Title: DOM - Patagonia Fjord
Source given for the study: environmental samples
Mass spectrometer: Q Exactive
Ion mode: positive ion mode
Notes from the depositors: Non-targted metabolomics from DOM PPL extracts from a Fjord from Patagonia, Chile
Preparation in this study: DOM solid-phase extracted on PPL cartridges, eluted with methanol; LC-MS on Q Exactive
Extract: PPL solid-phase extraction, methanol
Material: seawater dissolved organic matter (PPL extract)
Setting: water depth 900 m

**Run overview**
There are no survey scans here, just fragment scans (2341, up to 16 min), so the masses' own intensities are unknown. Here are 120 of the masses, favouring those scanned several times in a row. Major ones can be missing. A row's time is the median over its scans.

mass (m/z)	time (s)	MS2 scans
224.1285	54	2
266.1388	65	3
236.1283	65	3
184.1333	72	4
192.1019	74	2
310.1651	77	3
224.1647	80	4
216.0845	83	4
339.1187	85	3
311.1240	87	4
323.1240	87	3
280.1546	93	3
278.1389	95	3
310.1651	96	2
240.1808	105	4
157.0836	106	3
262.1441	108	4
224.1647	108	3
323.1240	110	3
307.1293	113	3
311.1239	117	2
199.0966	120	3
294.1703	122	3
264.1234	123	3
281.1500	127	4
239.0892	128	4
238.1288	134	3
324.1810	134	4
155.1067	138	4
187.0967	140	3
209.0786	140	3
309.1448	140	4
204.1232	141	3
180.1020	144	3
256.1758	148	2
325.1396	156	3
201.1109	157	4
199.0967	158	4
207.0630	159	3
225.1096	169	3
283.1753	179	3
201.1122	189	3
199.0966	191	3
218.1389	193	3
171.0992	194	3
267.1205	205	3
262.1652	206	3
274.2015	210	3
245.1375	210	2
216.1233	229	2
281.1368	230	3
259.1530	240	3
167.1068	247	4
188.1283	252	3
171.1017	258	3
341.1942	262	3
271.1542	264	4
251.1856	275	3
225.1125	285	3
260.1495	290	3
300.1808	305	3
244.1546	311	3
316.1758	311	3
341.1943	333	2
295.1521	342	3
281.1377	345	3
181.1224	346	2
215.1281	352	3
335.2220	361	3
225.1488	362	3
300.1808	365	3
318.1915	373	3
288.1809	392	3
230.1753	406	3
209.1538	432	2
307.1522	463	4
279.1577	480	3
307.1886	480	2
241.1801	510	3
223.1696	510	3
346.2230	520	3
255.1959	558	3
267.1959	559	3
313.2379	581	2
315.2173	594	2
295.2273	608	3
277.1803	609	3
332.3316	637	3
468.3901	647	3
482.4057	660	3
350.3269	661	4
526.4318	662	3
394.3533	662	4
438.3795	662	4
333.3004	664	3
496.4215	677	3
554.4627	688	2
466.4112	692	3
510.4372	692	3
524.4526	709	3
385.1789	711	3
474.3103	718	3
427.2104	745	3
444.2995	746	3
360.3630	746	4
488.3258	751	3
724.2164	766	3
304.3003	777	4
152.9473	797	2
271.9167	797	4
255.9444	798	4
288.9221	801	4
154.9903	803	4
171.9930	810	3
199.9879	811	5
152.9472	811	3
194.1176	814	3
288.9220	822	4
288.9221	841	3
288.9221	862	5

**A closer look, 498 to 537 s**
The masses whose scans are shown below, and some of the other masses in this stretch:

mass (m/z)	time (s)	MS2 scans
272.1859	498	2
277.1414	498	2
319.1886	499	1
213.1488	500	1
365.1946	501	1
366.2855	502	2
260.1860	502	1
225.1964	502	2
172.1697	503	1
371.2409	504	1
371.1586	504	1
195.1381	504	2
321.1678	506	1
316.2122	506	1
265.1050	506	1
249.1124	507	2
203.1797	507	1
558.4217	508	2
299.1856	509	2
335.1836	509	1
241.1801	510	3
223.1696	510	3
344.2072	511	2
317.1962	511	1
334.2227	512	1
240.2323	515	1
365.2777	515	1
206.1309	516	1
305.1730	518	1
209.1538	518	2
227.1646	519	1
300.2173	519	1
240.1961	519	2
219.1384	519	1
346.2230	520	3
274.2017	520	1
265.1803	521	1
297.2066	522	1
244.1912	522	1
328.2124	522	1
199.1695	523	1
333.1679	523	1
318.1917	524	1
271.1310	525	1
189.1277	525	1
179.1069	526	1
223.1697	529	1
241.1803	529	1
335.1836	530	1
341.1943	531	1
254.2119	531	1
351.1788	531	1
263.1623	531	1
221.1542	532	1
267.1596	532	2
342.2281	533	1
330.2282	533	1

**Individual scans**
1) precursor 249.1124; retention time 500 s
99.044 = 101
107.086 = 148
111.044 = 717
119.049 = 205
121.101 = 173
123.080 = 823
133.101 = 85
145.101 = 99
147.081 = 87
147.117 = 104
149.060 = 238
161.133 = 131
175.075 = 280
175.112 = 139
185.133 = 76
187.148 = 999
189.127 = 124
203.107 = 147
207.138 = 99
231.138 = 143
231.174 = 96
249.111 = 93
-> Tentative composition C14H17O4+.
Peak assignments: 99.044 C5H7O2+ | 107.086 C8H11+ | 111.044 C6H7O2+ | 119.049 C8H7O+ | 145.101 C11H13+ | 147.081 C10H11O+ | 147.117 C11H15+ | 149.060 C9H9O2+ | 161.133 C12H17+ | 175.075 C11H11O2+ | 175.112 C12H15O+ | 203.107 C13H15O2+ | 249.111 precursor

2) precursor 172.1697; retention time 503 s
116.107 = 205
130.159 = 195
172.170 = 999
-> Ion C10H22NO+, likely [M+H]+ of C10H21NO; structure open. Likely class: Carboxylic acids and derivatives.
Peak assignments: 116.107 C6H14NO+ | 130.159 C8H20N+ | 172.170 precursor
Candidates for C10H21NO [M+H]+, with the chance of each: N,N-Dibutylacetamide, CCCCN(CCCC)C(C)=O 0.39 | something else 0.61

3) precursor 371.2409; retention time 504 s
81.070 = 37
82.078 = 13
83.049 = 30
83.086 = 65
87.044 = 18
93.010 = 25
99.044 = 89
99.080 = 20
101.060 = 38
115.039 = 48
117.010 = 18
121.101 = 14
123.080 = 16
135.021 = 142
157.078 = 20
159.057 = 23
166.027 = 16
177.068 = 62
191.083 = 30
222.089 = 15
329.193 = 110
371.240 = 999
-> Tentative composition C18H36NaO6+. This ion alone may not settle the call.
Peak assignments: 81.070 C6H9+ | 83.049 C5H7O+ | 83.086 C6H11+ | 87.044 C4H7O2+ | 99.044 C5H7O2+ | 99.080 C6H11O+ | 101.060 C5H9O2+ | 115.039 C5H7O3+ | 329.193 C15H30NaO6+ | 371.240 precursor

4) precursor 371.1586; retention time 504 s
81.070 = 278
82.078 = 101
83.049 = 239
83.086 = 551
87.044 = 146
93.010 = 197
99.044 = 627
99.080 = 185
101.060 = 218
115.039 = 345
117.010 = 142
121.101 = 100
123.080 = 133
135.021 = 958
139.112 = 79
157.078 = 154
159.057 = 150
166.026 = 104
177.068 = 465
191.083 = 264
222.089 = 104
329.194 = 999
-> By mass alone: 139.112 C9H15O+, 115.039 C5H7O3+, 101.060 C5H9O2+, 99.080 C6H11O+, 99.044 C5H7O2+, 87.044 C4H7O2+, 83.086 C6H11+, 83.049 C5H7O+, 81.070 C6H9+.

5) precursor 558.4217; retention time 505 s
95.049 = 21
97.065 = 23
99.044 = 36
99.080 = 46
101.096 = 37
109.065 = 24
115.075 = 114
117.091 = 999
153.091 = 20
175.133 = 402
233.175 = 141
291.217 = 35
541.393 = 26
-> Tentatively PPG (9), CC(O)COC(C)COC(C)COC(C)COC(C)COC(C)COC(C)COC(C)COC(C)CO (C27H56O10, [M+NH4]+). Likely class: Organooxygen compounds.
Peak assignments: 99.080 C6H11O+ | 115.075 C6H11O2+ | 117.091 C6H13O2+ | 175.133 C9H19O3+ | 233.175 C12H25O4+
Candidates for C27H56O10 [M+NH4]+, with the chance of each: PPG (9), CC(O)COC(C)COC(C)COC(C)COC(C)COC(C)COC(C)COC(C)COC(C)CO 0.66 | something else 0.34

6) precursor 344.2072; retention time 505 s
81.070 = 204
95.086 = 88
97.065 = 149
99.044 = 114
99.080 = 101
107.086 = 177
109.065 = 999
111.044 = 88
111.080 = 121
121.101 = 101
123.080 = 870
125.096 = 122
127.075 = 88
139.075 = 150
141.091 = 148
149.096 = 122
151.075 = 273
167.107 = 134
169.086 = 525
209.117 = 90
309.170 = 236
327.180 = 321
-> Ion C17H30NO6+, likely [M+NH4]+ of C17H26O6; structure open.
Peak assignments: 81.070 C6H9+ | 95.086 C7H11+ | 97.065 C6H9O+ | 99.044 C5H7O2+ | 99.080 C6H11O+ | 107.086 C8H11+ | 109.065 C7H9O+ | 111.044 C6H7O2+ | 111.080 C7H11O+ | 125.096 C8H13O+ | 127.075 C7H11O2+ | 139.075 C8H11O2+ | 141.091 C8H13O2+ | 149.096 C10H13O+ | 151.075 C9H11O2+ | 167.107 C10H15O2+ | 169.086 C9H13O3+ | 209.117 C12H17O3+ | 309.170 C17H25O5+ | 327.180 C17H27O6+

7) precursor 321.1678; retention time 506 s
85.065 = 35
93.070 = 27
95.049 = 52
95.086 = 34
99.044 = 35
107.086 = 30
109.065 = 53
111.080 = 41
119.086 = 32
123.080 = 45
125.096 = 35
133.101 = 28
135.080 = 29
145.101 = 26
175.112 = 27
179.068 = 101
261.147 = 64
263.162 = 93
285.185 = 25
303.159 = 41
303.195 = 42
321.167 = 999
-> Tentative composition C16H26NaO5+. This ion alone may not settle the call.
Peak assignments: 85.065 C5H9O+ | 93.070 C7H9+ | 95.049 C6H7O+ | 95.086 C7H11+ | 99.044 C5H7O2+ | 107.086 C8H11+ | 109.065 C7H9O+ | 111.080 C7H11O+ | 119.086 C9H11+ | 125.096 C8H13O+ | 145.101 C11H13+ | 175.112 C12H15O+ | 179.068 C8H12NaO3+ | 261.147 C14H22NaO3+ | 263.162 C14H24NaO3+ | 321.167 precursor

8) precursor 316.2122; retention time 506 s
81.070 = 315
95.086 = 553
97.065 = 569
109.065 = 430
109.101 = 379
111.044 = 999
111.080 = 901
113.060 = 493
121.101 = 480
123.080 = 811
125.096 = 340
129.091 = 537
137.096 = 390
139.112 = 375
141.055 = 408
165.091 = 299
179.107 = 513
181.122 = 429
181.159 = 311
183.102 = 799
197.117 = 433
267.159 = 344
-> Composition C16H30NO5+; not identified further.
Peak assignments: 81.070 C6H9+ | 95.086 C7H11+ | 97.065 C6H9O+ | 109.065 C7H9O+ | 109.101 C8H13+ | 111.044 C6H7O2+ | 111.080 C7H11O+ | 113.060 C6H9O2+ | 125.096 C8H13O+ | 129.091 C7H13O2+ | 137.096 C9H13O+ | 139.112 C9H15O+ | 141.055 C7H9O3+ | 165.091 C10H13O2+ | 181.122 C11H17O2+ | 181.159 C12H21O+ | 183.102 C10H15O3+ | 197.117 C11H17O3+ | 267.159 C15H23O4+

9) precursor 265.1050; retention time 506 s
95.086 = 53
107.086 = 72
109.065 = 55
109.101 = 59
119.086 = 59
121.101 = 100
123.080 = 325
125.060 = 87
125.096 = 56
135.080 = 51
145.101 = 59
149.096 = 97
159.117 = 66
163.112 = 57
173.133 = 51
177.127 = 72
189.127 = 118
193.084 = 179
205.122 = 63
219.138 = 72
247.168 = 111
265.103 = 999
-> By mass alone: 163.112 C11H15O+, 149.096 C10H13O+, 125.096 C8H13O+, 125.060 C7H9O2+, 119.086 C9H11+, 109.101 C8H13+, 109.065 C7H9O+, 107.086 C8H11+, 95.086 C7H11+.

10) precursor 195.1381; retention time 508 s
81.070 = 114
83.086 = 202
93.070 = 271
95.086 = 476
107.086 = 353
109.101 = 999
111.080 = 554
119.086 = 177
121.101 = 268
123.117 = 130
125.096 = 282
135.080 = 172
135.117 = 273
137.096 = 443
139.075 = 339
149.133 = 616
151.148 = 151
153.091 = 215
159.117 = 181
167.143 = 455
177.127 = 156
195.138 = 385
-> Composition C12H19O2+; not identified further.
Peak assignments: 81.070 C6H9+ | 83.086 C6H11+ | 93.070 C7H9+ | 95.086 C7H11+ | 107.086 C8H11+ | 109.101 C8H13+ | 111.080 C7H11O+ | 119.086 C9H11+ | 123.117 C9H15+ | 125.096 C8H13O+ | 135.117 C10H15+ | 137.096 C9H13O+ | 139.075 C8H11O2+ | 149.133 C11H17+ | 151.148 C11H19+ | 153.091 C9H13O2+ | 159.117 C12H15+ | 167.143 C11H19O+ | 177.127 C12H17O+ | 195.138 precursor

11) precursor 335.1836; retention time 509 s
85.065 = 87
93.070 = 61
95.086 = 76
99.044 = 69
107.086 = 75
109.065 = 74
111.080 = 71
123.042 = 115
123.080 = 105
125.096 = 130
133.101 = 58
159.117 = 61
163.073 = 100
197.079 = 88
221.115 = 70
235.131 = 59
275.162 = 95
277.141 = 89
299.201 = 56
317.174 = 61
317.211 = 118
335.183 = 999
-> Ion C17H28NaO5+, likely [M+Na]+ of C17H28O5; structure open.
Peak assignments: 85.065 C5H9O+ | 93.070 C7H9+ | 95.086 C7H11+ | 99.044 C5H7O2+ | 107.086 C8H11+ | 109.065 C7H9O+ | 111.080 C7H11O+ | 123.042 C5H8NaO2+ | 125.096 C8H13O+ | 159.117 C12H15+ | 163.073 C8H12NaO2+ | 197.079 C8H14NaO4+ | 221.115 C11H18NaO3+ | 235.131 C12H20NaO3+ | 275.162 C15H24NaO3+ | 277.141 C14H22NaO4+ | 335.183 precursor

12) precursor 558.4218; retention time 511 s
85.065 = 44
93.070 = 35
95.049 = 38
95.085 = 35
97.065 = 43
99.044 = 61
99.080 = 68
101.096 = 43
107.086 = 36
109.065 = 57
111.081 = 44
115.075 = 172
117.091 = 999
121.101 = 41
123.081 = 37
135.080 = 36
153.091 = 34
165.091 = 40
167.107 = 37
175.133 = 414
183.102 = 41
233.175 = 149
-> [M+NH4]+ of C27H56O10, probably PPG (9), CC(O)COC(C)COC(C)COC(C)COC(C)COC(C)COC(C)COC(C)COC(C)CO.
Peak assignments: 85.065 C5H9O+ | 97.065 C6H9O+ | 99.044 C5H7O2+ | 99.080 C6H11O+ | 101.096 C6H13O+ | 109.065 C7H9O+ | 111.081 C7H11O+ | 115.075 C6H11O2+ | 117.091 C6H13O2+ | 165.091 C10H13O2+ | 175.133 C9H19O3+ | 183.102 C10H15O3+ | 233.175 C12H25O4+
Candidates for C27H56O10 [M+NH4]+, with the chance of each: PPG (9), CC(O)COC(C)COC(C)COC(C)COC(C)COC(C)COC(C)COC(C)COC(C)CO 0.81 | something else 0.19

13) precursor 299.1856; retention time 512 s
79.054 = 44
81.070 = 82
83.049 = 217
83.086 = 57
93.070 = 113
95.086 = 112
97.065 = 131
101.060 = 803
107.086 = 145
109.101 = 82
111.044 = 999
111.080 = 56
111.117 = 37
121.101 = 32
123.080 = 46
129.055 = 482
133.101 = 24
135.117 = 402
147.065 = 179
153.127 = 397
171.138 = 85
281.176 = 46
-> Composition C16H27O5+; not identified further.
Peak assignments: 79.054 C6H7+ | 81.070 C6H9+ | 83.049 C5H7O+ | 83.086 C6H11+ | 93.070 C7H9+ | 95.086 C7H11+ | 97.065 C6H9O+ | 101.060 C5H9O2+ | 107.086 C8H11+ | 109.101 C8H13+ | 111.044 C6H7O2+ | 111.080 C7H11O+ | 129.055 C6H9O3+ | 135.117 C10H15+ | 147.065 C6H11O4+ | 153.127 C10H17O+ | 171.138 C10H19O2+ | 281.176 C16H25O4+

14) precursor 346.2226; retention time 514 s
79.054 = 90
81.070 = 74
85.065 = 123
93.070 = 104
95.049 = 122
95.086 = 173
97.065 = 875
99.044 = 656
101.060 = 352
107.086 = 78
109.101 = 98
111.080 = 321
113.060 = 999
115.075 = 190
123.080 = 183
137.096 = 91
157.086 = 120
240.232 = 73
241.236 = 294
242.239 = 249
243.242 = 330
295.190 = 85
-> Ion C17H32NO6+, likely [M+NH4]+ of C17H28O6; structure open.
Peak assignments: 79.054 C6H7+ | 81.070 C6H9+ | 85.065 C5H9O+ | 93.070 C7H9+ | 95.049 C6H7O+ | 95.086 C7H11+ | 97.065 C6H9O+ | 99.044 C5H7O2+ | 101.060 C5H9O2+ | 107.086 C8H11+ | 109.101 C8H13+ | 111.080 C7H11O+ | 113.060 C6H9O2+ | 115.075 C6H11O2+ | 137.096 C9H13O+ | 157.086 C8H13O3+ | 240.232 C15H30NO+

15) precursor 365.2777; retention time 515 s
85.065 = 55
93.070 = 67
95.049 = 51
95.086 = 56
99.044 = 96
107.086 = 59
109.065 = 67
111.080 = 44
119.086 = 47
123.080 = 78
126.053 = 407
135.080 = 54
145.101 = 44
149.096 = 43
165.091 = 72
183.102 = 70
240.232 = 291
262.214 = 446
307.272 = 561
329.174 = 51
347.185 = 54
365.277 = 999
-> [M+Na]+ of C19H38N2O3; a weak lead is Lauramidopropyl betaine, CCCCCCCCCCCC(=O)NCCC[N+](C)(C)CC(=O)[O-] or something close to it. A better scan would help confirm this.
Peak assignments: 85.065 C5H9O+ | 93.070 C7H9+ | 95.049 C6H7O+ | 95.086 C7H11+ | 99.044 C5H7O2+ | 107.086 C8H11+ | 109.065 C7H9O+ | 111.080 C7H11O+ | 119.086 C9H11+ | 126.053 C4H9NNaO2+ | 145.101 C11H13+ | 149.096 C10H13O+ | 165.091 C10H13O2+ | 183.102 C10H15O3+ | 240.232 C15H30NO+ | 262.214 C15H29NNaO+ | 307.272 C17H36N2NaO+ | 365.277 precursor

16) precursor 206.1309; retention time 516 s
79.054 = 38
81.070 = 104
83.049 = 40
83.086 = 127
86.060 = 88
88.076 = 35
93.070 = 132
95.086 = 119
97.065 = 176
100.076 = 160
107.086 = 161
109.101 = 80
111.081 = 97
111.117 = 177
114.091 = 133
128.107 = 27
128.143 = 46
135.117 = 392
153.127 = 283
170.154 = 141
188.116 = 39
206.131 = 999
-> Tentative composition C10H21ClNO+.
Peak assignments: 79.054 C6H7+ | 81.070 C6H9+ | 83.049 C5H7O+ | 83.086 C6H11+ | 86.060 C4H8NO+ | 88.076 C4H10NO+ | 93.070 C7H9+ | 95.086 C7H11+ | 97.065 C6H9O+ | 100.076 C5H10NO+ | 107.086 C8H11+ | 109.101 C8H13+ | 111.081 C7H11O+ | 111.117 C8H15+ | 114.091 C6H12NO+ | 128.107 C7H14NO+ | 128.143 C8H18N+ | 170.154 C10H20NO+ | 206.131 precursor

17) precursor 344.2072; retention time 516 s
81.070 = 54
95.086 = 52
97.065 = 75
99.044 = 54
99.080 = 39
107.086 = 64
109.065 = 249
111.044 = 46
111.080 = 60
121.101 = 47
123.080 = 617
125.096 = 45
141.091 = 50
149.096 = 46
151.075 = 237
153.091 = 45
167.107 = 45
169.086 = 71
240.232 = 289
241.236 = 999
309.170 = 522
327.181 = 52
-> Composition C17H30NO6+; not identified further.
Peak assignments: 81.070 C6H9+ | 95.086 C7H11+ | 97.065 C6H9O+ | 99.044 C5H7O2+ | 107.086 C8H11+ | 109.065 C7H9O+ | 111.044 C6H7O2+ | 111.080 C7H11O+ | 125.096 C8H13O+ | 141.091 C8H13O2+ | 149.096 C10H13O+ | 151.075 C9H11O2+ | 153.091 C9H13O2+ | 167.107 C10H15O2+ | 169.086 C9H13O3+ | 309.170 C17H25O5+ | 327.181 C17H27O6+

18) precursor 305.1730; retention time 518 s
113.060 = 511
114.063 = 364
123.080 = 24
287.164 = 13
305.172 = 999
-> Tentative composition C16H26NaO4+. This ion alone may not settle the call.
Peak assignments: 113.060 C6H9O2+ | 305.172 precursor

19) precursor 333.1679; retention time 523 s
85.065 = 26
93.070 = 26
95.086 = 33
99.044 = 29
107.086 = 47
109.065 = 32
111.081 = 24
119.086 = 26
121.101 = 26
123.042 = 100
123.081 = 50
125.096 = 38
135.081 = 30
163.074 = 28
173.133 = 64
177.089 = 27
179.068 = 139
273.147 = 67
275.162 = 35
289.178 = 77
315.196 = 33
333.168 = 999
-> Tentative composition C17H26NaO5+.
Peak assignments: 85.065 C5H9O+ | 93.070 C7H9+ | 95.086 C7H11+ | 99.044 C5H7O2+ | 107.086 C8H11+ | 109.065 C7H9O+ | 111.081 C7H11O+ | 119.086 C9H11+ | 123.042 C5H8NaO2+ | 125.096 C8H13O+ | 163.074 C8H12NaO2+ | 173.133 C13H17+ | 177.089 C9H14NaO2+ | 179.068 C8H12NaO3+ | 273.147 C15H22NaO3+ | 275.162 C15H24NaO3+ | 289.178 C16H26NaO3+ | 333.168 precursor

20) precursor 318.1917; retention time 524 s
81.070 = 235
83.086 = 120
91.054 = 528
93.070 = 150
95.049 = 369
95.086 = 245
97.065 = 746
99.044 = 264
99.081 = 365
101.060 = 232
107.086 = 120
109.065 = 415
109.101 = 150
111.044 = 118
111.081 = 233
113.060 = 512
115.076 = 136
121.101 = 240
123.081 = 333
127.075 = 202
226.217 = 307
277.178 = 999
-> Tentative composition C15H28NO6+.
Peak assignments: 81.070 C6H9+ | 83.086 C6H11+ | 91.054 C7H7+ | 93.070 C7H9+ | 95.049 C6H7O+ | 95.086 C7H11+ | 97.065 C6H9O+ | 99.044 C5H7O2+ | 99.081 C6H11O+ | 101.060 C5H9O2+ | 107.086 C8H11+ | 109.065 C7H9O+ | 109.101 C8H13+ | 111.044 C6H7O2+ | 111.081 C7H11O+ | 113.060 C6H9O2+ | 115.076 C6H11O2+ | 127.075 C7H11O2+

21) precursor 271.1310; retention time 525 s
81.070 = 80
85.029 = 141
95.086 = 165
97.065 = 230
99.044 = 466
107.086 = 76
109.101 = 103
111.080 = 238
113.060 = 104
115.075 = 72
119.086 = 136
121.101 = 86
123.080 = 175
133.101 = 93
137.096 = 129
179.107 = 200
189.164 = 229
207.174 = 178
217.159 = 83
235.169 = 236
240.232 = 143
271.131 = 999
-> Tentative composition C15H20NaO3+. A better scan would help confirm this.
Peak assignments: 81.070 C6H9+ | 85.029 C4H5O2+ | 95.086 C7H11+ | 97.065 C6H9O+ | 99.044 C5H7O2+ | 107.086 C8H11+ | 109.101 C8H13+ | 111.080 C7H11O+ | 113.060 C6H9O2+ | 115.075 C6H11O2+ | 119.086 C9H11+ | 137.096 C9H13O+ | 179.107 C11H15O2+ | 271.131 precursor
Candidates for C15H20O3 [M+Na]+, with the chance of each: Amiloxate, COc1ccc(C=CC(=O)OCCC(C)C)cc1 0.33 | something else 0.67

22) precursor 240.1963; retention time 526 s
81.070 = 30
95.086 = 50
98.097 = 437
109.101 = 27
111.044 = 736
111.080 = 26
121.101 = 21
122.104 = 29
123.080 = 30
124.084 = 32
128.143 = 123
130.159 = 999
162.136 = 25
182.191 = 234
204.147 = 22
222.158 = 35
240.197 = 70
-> Ion C14H26NO2+, likely [M+H]+ of C14H25NO2; structure open.
Peak assignments: 95.086 C7H11+ | 98.097 C6H12N+ | 111.044 C6H7O2+ | 128.143 C8H18N+ | 130.159 C8H20N+ | 182.191 C12H24N+ | 240.197 precursor
Candidates for C14H25NO2 [M+H]+, with the chance of each: [5-[(octylamino)methyl]furan-2-yl]methanol, CCCCCCCCNCc1ccc(CO)o1 0.45 | [5-[(dibutylamino)methyl]furan-2-yl]methanol, CCCCN(CCCC)Cc1ccc(CO)o1 0.24 | [5-[[bis(2-methylpropyl)amino]methyl]furan-2-yl]methanol, CC(C)CN(Cc1ccc(CO)o1)CC(C)C 0.04 | something else 0.27

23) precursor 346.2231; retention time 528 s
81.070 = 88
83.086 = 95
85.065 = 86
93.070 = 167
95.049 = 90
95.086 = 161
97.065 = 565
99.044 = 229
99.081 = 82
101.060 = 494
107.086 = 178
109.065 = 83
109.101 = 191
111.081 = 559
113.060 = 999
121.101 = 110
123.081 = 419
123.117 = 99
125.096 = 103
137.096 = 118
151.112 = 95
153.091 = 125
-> Ion C17H32NO6+, likely [M+NH4]+ of C17H28O6; structure open.
Peak assignments: 81.070 C6H9+ | 83.086 C6H11+ | 85.065 C5H9O+ | 93.070 C7H9+ | 95.049 C6H7O+ | 95.086 C7H11+ | 97.065 C6H9O+ | 99.044 C5H7O2+ | 99.081 C6H11O+ | 101.060 C5H9O2+ | 107.086 C8H11+ | 109.065 C7H9O+ | 109.101 C8H13+ | 111.081 C7H11O+ | 113.060 C6H9O2+ | 123.117 C9H15+ | 125.096 C8H13O+ | 137.096 C9H13O+ | 151.112 C10H15O+ | 153.091 C9H13O2+
Candidates for C17H28O6 [M+NH4]+, with the chance of each: C=CCOCC(COCC=C)(COCC1CO1)COCC1CO1 0.10 | something else 0.90

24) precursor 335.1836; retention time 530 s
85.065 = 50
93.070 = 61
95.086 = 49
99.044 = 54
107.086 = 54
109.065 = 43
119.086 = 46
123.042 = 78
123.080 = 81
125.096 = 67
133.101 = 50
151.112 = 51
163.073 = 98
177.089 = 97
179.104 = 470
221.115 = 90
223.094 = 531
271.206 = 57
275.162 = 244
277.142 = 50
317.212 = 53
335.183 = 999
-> Ion C17H28NaO5+, likely [M+Na]+ of C17H28O5; structure open.
Peak assignments: 85.065 C5H9O+ | 93.070 C7H9+ | 95.086 C7H11+ | 99.044 C5H7O2+ | 107.086 C8H11+ | 109.065 C7H9O+ | 119.086 C9H11+ | 123.042 C5H8NaO2+ | 125.096 C8H13O+ | 151.112 C10H15O+ | 163.073 C8H12NaO2+ | 177.089 C9H14NaO2+ | 179.104 C9H16NaO2+ | 221.115 C11H18NaO3+ | 223.094 C10H16NaO4+ | 275.162 C15H24NaO3+ | 277.142 C14H22NaO4+ | 335.183 precursor

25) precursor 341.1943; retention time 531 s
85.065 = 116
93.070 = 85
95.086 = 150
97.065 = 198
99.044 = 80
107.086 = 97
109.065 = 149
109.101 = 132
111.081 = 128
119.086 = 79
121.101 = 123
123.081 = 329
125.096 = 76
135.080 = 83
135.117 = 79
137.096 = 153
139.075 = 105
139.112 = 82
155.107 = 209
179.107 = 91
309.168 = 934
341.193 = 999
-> Tentative composition C16H30NaO6+. This ion alone may not settle the call.
Peak assignments: 85.065 C5H9O+ | 93.070 C7H9+ | 95.086 C7H11+ | 97.065 C6H9O+ | 99.044 C5H7O2+ | 107.086 C8H11+ | 109.065 C7H9O+ | 109.101 C8H13+ | 111.081 C7H11O+ | 119.086 C9H11+ | 125.096 C8H13O+ | 135.117 C10H15+ | 137.096 C9H13O+ | 139.075 C8H11O2+ | 139.112 C9H15O+ | 155.107 C9H15O2+ | 179.107 C11H15O2+ | 309.168 C15H26NaO5+ | 341.193 precursor

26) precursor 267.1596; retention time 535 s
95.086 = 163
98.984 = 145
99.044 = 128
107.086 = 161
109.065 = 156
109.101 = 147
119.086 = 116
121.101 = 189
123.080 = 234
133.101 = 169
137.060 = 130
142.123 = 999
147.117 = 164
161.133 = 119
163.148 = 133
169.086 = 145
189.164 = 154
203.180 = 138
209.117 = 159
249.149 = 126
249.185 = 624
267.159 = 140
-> Composition C15H23O4+; not identified further.
Peak assignments: 95.086 C7H11+ | 99.044 C5H7O2+ | 107.086 C8H11+ | 109.065 C7H9O+ | 109.101 C8H13+ | 119.086 C9H11+ | 137.060 C8H9O2+ | 147.117 C11H15+ | 161.133 C12H17+ | 163.148 C12H19+ | 169.086 C9H13O3+ | 189.164 C14H21+ | 209.117 C12H17O3+ | 249.149 C15H21O3+ | 267.159 precursor
Candidates for C15H22O4 [M+H]+, with the chance of each: Deoxyartemisinin, CC1CCC2C(C)C(=O)OC3OC4(C)CCC1C32O4 0.07 | CC1=COC2OC3(C)CCC4C(C)CCC1C24OO3 0.06 | something else 0.87

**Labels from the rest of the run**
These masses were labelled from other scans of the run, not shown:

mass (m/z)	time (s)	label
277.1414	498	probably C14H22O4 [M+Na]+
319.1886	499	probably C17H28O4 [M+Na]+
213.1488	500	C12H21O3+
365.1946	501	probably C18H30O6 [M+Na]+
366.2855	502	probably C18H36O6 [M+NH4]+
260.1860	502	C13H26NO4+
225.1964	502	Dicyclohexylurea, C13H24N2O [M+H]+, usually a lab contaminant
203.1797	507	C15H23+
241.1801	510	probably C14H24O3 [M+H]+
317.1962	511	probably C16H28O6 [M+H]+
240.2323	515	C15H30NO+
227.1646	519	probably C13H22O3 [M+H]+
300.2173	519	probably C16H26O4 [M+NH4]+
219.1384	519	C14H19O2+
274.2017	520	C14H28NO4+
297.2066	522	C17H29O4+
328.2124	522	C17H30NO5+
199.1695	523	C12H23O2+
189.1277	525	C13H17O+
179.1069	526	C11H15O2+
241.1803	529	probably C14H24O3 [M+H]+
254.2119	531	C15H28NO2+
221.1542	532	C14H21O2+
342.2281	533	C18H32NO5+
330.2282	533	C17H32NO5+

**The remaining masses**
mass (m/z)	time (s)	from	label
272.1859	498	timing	probably [M+NH4]+ of the molecule that gives 277.1414 (C14H22O4)
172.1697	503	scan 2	probably C10H21NO [M+H]+
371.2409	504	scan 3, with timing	probably [M+Na]+ of the molecule that gives 366.2855 (C18H36O6)
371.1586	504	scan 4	unknown
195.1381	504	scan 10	C12H19O2+
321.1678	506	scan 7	tentatively C16H26NaO5+
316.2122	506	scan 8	C16H30NO5+
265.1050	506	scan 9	unknown
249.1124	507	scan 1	tentatively C14H17O4+
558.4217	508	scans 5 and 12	likely PPG (9), C27H56O10 [M+NH4]+, usually a lab contaminant
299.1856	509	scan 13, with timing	probably [M+H-H2O]+ of the molecule that gives 317.1962 (C16H28O6)
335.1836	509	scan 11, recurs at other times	probably C17H28O5 [M+Na]+ (perhaps background, or a peak's tail)
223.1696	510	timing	probably [M+H-H2O]+ of the molecule that gives 241.1801 (C14H24O3)
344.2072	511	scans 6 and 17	probably C17H26O6 [M+NH4]+
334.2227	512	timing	probably [M+NH4]+ of the molecule that gives 317.1962 (C16H28O6)
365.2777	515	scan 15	tentatively Lauramidopropyl betaine or an isomer, C19H38N2O3 [M+Na]+, usually a lab contaminant
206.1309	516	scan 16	tentatively C10H21ClNO+
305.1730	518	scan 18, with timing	probably [M+Na]+ of the molecule that gives 300.2173 (C16H26O4)
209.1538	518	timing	probably [M+H-H2O]+ of the molecule that gives 227.1646 (C13H22O3)
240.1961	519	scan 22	probably C14H25NO2 [M+H]+
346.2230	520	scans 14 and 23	probably C17H28O6 [M+NH4]+
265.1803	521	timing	probably [M+H-H2O]+ of the molecule that gives 300.2173 (C16H26O4)
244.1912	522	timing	probably [M+NH4]+ of the molecule that gives 227.1646 (C13H22O3)
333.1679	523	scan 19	tentatively C17H26NaO5+
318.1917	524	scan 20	tentatively C15H28NO6+
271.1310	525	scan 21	tentatively C15H20NaO3+
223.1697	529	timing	probably [M+H-H2O]+ of the molecule that gives 241.1803 (C14H24O3)
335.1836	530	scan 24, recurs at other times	probably C17H28O5 [M+Na]+ (perhaps background, or a peak's tail)
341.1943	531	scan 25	tentatively C16H30NaO6+
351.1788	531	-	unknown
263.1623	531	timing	probably [M+Na]+ of the molecule that gives 241.1803 (C14H24O3)
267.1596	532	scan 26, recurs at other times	C15H23O4+ (perhaps background, or a peak's tail)

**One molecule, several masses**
- At 498 s, 2 masses probably come from one molecule, C14H22O4: 277.1414 [M+Na]+ and 272.1859 [M+NH4]+.
- At 502 s, 2 masses probably come from one molecule, C18H36O6: 366.2855 [M+NH4]+ and 371.2409 [M+Na]+.
- At 510 s, 2 masses probably come from one molecule, C14H24O3: 241.1801 [M+H]+ and 223.1696 [M+H-H2O]+.
- At 511 s, 3 masses probably come from one molecule, C16H28O6: 317.1962 [M+H]+, 334.2227 [M+NH4]+ and 299.1856 [M+H-H2O]+.
- At 519 s, 3 masses probably come from one molecule, C13H22O3: 227.1646 [M+H]+, 244.1912 [M+NH4]+ and 209.1538 [M+H-H2O]+.
- At 519 s, 3 masses probably come from one molecule, C16H26O4: 300.2173 [M+NH4]+, 305.1730 [M+Na]+ and 265.1803 [M+H-H2O]+.
- At 529 s, 3 masses probably come from one molecule, C14H24O3: 241.1803 [M+H]+, 263.1623 [M+Na]+ and 223.1697 [M+H-H2O]+.